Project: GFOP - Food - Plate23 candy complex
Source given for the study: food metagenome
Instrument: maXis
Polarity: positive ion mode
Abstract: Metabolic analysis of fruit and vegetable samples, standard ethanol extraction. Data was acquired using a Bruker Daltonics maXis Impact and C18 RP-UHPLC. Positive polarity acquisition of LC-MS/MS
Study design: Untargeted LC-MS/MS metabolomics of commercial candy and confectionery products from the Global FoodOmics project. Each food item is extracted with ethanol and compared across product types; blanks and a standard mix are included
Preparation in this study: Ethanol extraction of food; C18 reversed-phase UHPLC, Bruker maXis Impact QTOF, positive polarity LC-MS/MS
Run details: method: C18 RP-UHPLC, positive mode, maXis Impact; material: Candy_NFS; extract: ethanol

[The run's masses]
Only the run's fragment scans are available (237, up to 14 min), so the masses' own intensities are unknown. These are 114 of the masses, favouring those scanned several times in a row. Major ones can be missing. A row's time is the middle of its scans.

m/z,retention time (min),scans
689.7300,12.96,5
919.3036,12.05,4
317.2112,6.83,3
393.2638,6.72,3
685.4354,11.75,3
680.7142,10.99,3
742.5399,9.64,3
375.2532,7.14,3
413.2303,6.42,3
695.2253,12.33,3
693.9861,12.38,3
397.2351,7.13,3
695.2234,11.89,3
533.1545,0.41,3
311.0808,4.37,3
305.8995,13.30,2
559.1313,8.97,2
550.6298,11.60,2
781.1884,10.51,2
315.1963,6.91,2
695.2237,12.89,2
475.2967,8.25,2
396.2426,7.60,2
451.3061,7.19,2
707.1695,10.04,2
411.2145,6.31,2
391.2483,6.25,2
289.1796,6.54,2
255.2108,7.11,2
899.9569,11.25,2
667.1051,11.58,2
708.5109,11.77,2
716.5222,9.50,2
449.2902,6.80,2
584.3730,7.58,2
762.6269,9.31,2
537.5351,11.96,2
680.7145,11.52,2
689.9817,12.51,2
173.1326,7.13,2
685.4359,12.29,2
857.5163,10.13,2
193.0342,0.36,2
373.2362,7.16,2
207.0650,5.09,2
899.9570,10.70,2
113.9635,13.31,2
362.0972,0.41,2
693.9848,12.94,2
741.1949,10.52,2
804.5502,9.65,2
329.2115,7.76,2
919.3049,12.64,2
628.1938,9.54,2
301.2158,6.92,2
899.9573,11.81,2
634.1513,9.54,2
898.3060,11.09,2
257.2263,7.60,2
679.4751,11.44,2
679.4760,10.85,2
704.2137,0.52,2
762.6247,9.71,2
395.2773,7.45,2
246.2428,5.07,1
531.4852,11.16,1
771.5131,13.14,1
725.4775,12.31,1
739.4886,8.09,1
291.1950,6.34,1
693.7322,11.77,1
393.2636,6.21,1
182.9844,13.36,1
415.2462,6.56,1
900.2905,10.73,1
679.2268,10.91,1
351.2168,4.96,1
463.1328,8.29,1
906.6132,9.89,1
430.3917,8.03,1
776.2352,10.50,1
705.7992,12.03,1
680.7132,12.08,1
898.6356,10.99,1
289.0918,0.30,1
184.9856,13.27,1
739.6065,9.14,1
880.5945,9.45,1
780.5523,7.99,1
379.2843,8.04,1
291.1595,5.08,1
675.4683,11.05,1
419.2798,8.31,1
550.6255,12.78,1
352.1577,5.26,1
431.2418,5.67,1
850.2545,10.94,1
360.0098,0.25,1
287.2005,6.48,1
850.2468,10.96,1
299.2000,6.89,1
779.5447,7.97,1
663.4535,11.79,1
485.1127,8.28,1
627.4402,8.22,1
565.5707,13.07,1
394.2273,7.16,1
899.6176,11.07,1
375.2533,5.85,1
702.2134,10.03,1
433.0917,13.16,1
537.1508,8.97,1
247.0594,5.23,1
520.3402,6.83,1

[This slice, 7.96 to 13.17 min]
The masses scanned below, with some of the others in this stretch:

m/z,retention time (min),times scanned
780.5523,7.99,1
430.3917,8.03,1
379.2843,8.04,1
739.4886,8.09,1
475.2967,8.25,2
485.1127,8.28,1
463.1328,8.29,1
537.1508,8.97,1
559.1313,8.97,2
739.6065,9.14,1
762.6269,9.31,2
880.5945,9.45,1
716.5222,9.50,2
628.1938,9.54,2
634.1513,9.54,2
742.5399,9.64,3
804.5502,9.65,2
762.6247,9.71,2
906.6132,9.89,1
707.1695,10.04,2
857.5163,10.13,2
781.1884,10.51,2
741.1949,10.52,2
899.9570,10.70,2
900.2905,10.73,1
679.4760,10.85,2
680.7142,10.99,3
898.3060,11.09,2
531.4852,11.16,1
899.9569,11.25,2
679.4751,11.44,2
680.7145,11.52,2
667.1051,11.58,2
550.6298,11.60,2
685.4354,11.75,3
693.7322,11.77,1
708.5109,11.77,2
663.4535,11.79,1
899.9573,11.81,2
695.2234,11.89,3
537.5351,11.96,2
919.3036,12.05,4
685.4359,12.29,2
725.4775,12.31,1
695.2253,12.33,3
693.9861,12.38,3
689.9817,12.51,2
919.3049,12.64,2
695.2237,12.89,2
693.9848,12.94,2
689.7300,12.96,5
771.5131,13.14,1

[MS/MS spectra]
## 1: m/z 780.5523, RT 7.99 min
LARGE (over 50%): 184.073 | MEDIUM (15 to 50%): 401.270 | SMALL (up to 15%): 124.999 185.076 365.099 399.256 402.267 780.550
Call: Level 3: PC 36:5 | C44H78NO8P | [M+H]+. Only the total of carbons and double bonds is known.
Assigned peaks:
780.550 precursor
184.073 C5H15NO4P+

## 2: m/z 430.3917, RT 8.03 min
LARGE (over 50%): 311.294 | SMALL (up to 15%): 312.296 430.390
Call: [M]+ of C25H52NO4; a weak lead is bis(2-hydroxyethyl)-methyl-(2-octadecanoyloxyethyl)azanium, CCCCCCCCCCCCCCCCCC(=O)OCC[N+](C)(CCO)CCO or something close to it.
Assigned peaks:
430.390 precursor
311.294 C20H39O2+ (C5H13NO2 lost)

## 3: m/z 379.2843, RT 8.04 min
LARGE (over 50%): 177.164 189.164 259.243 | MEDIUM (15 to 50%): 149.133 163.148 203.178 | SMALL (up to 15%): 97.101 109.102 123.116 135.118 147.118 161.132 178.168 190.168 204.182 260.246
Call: C23H39O4+; most likely C23H38O4 as [M+H]+. No structure assigned.
Assigned peaks:
259.243 C19H31+ (C4H8O4 lost)
203.178 C15H23+ (C8H16O4 lost)
189.164 C14H21+ (C9H18O4 lost)
177.164 C13H21+
163.148 C12H19+
161.132 C12H17+
135.118 C10H15+
123.116 C9H15+
109.102 C8H13+
97.101 C7H13+

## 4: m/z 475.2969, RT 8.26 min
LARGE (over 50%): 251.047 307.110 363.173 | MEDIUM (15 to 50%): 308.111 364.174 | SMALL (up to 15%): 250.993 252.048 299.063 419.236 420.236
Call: C28H44O4P+; most likely C28H43O4P as [M+H]+. No structure assigned. Likely class: Organic phosphoric acids and derivatives.
Assigned peaks:
419.236 C24H36O4P+ (C4H8 lost)
363.173 C20H28O4P+ (C8H16 lost)
307.110 C16H20O4P+ (C12H24 lost)
251.047 C12H12O4P+

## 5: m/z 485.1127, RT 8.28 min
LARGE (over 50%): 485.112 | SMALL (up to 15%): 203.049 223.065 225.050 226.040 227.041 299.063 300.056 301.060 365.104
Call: The ion is C23H21F3N2NaO3S+. Another ion of the same compound would help confirm this.

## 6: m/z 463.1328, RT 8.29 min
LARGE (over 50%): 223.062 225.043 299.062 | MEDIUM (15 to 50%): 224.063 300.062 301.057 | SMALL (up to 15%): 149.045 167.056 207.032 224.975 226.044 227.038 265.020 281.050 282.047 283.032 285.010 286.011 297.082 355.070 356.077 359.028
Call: No confident formula. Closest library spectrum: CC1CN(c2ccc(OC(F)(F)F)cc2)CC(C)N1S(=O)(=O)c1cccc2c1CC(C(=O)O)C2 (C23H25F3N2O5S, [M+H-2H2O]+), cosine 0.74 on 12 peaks; too weak to name it.

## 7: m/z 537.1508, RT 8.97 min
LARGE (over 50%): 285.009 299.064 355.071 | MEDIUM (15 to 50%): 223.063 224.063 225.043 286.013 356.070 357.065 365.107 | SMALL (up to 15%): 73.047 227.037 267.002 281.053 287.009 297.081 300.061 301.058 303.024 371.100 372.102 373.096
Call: Reads as siloxane background ion.

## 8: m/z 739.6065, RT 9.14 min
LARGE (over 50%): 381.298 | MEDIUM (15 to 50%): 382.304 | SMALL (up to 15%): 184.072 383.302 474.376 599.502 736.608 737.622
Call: The ion is C42H84NaO8+.

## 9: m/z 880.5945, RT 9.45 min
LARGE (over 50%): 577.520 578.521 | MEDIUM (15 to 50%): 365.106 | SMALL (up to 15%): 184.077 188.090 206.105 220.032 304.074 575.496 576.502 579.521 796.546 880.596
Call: The ion is C45H87NO13P+. Likely class: Glycerophospholipids.
Assigned peaks:
880.596 precursor
796.546 C44H79NO9P+
577.520 C37H69O4+

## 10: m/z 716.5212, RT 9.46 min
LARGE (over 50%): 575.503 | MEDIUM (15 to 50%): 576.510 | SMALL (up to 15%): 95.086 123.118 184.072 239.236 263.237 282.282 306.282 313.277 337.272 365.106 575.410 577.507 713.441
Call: Level 3: PE 34:2 | C39H74NO8P | [M+H]+.
Assigned peaks:
576.510 C33H71NO4P+ (C6H4O4 lost)
575.503 C37H67O4+ (C2H8NO4P lost)
337.272 C21H37O3+
263.237 C18H31O+
239.236 C16H31O+

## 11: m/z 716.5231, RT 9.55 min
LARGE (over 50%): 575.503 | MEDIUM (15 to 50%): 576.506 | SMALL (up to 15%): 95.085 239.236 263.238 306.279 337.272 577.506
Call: phosphatidylethanolamine; PE 34:2; C39H74NO8P; [M+H]+.
Assigned peaks:
575.503 C37H67O4+ (C2H8NO4P lost)
306.279 C20H36NO+
263.238 C18H31O+
239.236 C16H31O+

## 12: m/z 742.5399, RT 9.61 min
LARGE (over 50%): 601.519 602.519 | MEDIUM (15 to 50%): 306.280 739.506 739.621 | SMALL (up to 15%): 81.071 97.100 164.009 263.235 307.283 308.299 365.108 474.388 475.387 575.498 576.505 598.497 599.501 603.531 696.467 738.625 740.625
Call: Fragments are those of a phosphatidylethanolamine. Mass fits PE 36:3, C41H76NO8P, as [M+H]+. Sum composition; the individual chains are not resolved.
Assigned peaks:
603.531 C39H71O4+ (C2H6NO4P lost)
601.519 C39H69O4+ (C2H8NO4P lost)
599.501 C39H67O4+
598.497 C35H69NO4P+ (C6H8O4 lost)
306.280 C20H36NO+
263.235 C18H31O+

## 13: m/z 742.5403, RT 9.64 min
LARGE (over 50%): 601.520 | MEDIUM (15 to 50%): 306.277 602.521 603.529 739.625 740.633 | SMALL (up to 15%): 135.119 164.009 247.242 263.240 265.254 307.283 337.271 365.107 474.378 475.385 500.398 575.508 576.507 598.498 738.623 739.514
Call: Lipid: PE 36:3 (C41H76NO8P, [M+H]+).
Assigned peaks:
601.520 C39H69O4+ (C2H8NO4P lost)
598.498 C35H69NO4P+ (C6H8O4 lost)
337.271 C21H37O3+
306.277 C20H36NO+
247.242 C18H31+

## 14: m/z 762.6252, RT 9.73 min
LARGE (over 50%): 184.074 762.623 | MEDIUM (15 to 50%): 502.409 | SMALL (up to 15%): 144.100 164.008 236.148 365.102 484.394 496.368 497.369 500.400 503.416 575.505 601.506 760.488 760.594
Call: Fragments are those of a DGTS or DGTA betaine lipid. Mass fits DGTS 36:3, C46H83NO7, as [M+H]+. Only the total of carbons and double bonds is known.
Assigned peaks:
762.623 precursor
575.505 C37H67O4+ (C9H17NO3 lost)
502.409 C28H56NO6+
497.369 C28H51NO6+•
236.148 C10H22NO5+

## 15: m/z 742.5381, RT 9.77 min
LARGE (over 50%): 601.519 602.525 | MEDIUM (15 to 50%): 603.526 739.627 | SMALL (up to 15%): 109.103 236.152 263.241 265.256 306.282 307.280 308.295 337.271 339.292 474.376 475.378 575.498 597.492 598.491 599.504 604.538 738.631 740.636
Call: PE 36:3, C41H76NO8P, [M+H]+; phosphatidylethanolamine by its class-specific fragments. Only the total of carbons and double bonds is known.
Assigned peaks:
602.525 C35H73NO4P+ (C6H4O4 lost)
601.519 C39H69O4+ (C2H8NO4P lost)
599.504 C39H67O4+
475.378 C30H51O4+
337.271 C21H37O3+
308.295 C20H38NO+

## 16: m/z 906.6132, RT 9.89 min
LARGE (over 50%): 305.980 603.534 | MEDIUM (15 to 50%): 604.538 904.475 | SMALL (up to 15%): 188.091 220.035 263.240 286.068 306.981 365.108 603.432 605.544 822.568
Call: C47H89NO13P+; most likely C47H88NO13P as [M+H]+. No structure assigned.
Structure candidates for C47H88NO13P [M+H]+, most likely first:
CCCCCC=CCC=CCCCCCCCC(=O)OC(COC(=O)CCCCCCCCCCCCCCCCC)COP(=O)(O)OCCNCC1(O)OCC(O)C(O)C1O 46%
none of these 54%
Assigned peaks:
603.534 C39H71O4+
220.035 C7H11NO5P+
188.091 C8H14NO4+

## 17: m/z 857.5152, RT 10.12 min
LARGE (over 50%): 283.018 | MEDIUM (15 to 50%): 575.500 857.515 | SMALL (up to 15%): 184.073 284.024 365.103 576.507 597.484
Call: C43H79NaO13P+; most likely C43H79O13P as [M+Na]+. No structure assigned. Likely class: Glycerophospholipids.
Assigned peaks:
857.515 precursor
283.018 C6H13NaO9P+

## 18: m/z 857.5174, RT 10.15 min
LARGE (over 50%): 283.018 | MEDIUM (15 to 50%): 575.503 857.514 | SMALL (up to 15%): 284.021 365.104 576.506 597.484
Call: C43H79NaO13P+; most likely C43H79O13P as [M+Na]+. No structure assigned. Likely class: Glycerophospholipids.
Assigned peaks:
857.514 precursor
283.018 C6H13NaO9P+

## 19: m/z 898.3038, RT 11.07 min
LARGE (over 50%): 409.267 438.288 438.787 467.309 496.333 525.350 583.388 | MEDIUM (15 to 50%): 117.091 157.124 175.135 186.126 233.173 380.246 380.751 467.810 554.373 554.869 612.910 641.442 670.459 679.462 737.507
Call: Low-mass fragments fit 117.091 C6H13O2+. No confident formula. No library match.

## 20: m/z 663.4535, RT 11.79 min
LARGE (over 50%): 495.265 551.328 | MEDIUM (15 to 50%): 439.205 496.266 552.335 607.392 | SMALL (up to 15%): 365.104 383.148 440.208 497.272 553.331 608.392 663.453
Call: Level 2: Tris(2,4-di-tert-butylphenyl)phosphate | C42H63O4P | [M+H]+ | CC(C)(C)c1ccc(OP(=O)(Oc2ccc(C(C)(C)C)cc2C(C)(C)C)Oc2ccc(C(C)(C)C)cc2C(C)(C)C)c(C(C)(C)C)c1 Isomers are not excluded.
Assigned peaks:
663.453 precursor
607.392 C38H56O4P+ (C4H8 lost)
552.335 C34H49O4P+•
551.328 C34H48O4P+ (C8H16 lost)
495.265 C30H40O4P+ (C12H24 lost)

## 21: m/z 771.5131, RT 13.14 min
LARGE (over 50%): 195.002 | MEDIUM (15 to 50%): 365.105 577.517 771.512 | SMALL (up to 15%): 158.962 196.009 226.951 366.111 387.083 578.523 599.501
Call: C40H77NaO10P+; most likely C40H77O10P as [M+Na]+. No structure assigned. Likely class: Glycerophospholipids.
Assigned peaks:
771.512 precursor
195.002 C3H9NaO6P+

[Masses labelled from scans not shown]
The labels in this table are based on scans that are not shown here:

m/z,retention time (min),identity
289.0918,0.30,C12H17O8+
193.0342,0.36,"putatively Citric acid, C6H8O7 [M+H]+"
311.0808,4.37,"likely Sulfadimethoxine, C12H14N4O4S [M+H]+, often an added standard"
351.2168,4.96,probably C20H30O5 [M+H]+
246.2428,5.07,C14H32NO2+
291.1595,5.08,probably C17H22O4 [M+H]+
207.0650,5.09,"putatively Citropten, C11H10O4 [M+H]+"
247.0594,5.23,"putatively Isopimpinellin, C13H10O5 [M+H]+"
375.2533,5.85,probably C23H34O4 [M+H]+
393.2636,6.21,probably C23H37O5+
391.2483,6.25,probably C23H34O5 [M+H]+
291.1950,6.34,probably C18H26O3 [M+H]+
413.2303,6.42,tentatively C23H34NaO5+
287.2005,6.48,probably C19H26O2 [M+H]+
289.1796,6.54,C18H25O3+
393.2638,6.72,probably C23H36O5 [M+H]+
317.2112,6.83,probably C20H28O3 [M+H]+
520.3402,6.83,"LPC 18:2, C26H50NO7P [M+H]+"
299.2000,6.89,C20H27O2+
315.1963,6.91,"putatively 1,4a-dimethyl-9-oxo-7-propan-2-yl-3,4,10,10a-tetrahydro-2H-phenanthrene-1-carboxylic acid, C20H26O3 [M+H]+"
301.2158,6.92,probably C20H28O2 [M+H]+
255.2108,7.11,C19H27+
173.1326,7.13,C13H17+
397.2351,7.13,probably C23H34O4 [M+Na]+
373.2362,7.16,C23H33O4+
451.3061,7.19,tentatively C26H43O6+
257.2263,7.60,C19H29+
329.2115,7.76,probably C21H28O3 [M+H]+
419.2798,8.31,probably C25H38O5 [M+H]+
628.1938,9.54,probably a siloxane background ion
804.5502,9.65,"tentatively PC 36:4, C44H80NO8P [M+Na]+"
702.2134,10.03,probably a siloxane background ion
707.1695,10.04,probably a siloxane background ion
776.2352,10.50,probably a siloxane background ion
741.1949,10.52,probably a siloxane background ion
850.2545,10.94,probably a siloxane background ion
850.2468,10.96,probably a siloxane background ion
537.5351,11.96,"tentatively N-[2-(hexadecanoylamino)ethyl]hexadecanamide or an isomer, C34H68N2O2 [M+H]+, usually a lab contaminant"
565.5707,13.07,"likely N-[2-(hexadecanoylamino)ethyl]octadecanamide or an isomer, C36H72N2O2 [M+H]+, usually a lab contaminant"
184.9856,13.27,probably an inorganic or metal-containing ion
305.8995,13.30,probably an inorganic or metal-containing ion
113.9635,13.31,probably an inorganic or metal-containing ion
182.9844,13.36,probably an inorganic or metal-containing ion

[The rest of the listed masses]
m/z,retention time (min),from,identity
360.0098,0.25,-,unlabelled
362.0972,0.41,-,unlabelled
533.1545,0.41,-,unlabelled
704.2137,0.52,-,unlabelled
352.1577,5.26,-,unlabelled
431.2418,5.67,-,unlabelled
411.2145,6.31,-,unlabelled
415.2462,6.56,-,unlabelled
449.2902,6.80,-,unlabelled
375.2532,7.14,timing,probably [M+H]+ of the molecule that gives 397.2351 (C23H34O4)
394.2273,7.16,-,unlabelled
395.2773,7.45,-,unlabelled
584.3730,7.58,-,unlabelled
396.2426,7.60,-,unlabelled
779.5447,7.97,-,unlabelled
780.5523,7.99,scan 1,"PC 36:5, C44H78NO8P [M+H]+"
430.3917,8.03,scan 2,"tentatively bis(2-hydroxyethyl)-methyl-(2-octadecanoyloxyethyl)azanium or an isomer, C25H52NO4 [M]+, usually a lab contaminant"
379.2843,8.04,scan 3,probably C23H38O4 [M+H]+
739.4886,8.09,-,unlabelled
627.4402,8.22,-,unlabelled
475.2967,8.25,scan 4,probably C28H43O4P [M+H]+
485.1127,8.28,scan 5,probably C23H21F3N2NaO3S+
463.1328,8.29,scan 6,unlabelled
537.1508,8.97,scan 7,probably a siloxane background ion
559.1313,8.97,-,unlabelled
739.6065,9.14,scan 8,C42H84NaO8+
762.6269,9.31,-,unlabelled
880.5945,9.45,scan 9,C45H87NO13P+
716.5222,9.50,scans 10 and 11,"PE 34:2, C39H74NO8P [M+H]+"
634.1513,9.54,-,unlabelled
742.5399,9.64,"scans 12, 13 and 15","PE 36:3, C41H76NO8P [M+H]+"
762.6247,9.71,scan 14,"DGTS 36:3, C46H83NO7 [M+H]+"
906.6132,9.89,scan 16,probably C47H88NO13P [M+H]+
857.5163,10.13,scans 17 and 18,probably C43H79O13P [M+Na]+
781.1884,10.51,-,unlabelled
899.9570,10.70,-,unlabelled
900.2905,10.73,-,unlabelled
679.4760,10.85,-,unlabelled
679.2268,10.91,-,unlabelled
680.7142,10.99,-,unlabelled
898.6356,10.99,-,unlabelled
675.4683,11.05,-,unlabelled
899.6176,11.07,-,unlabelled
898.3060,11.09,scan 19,unlabelled
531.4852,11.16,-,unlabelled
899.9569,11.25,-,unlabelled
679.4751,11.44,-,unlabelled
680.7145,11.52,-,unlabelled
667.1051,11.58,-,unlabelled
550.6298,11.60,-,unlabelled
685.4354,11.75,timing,"probably [M+Na]+ of the molecule that gives 663.4535 (putatively Tris(2,4-di-tert-butylphenyl)phosphate), usually a lab contaminant"
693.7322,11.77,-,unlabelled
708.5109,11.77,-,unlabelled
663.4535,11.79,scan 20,"putatively Tris(2,4-di-tert-butylphenyl)phosphate, C42H63O4P [M+H]+, usually a lab contaminant"
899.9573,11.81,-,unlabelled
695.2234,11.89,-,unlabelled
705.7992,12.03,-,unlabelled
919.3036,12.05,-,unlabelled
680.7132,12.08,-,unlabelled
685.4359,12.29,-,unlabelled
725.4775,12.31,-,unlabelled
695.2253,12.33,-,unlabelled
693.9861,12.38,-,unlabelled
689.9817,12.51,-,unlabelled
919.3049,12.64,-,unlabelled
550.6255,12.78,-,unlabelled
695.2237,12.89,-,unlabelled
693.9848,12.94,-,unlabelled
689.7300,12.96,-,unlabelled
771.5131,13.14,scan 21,probably C40H77O10P [M+Na]+
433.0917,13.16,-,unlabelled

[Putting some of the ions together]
- At 7.13 min, 2 masses probably come from one molecule, C23H34O4: 397.2351 [M+Na]+ and 375.2532 [M+H]+.
- At 11.79 min, 2 masses probably come from one molecule, putatively Tris(2,4-di-tert-butylphenyl)phosphate (C42H63O4P), usually a lab contaminant: 663.4535 [M+H]+ and 685.4354 [M+Na]+.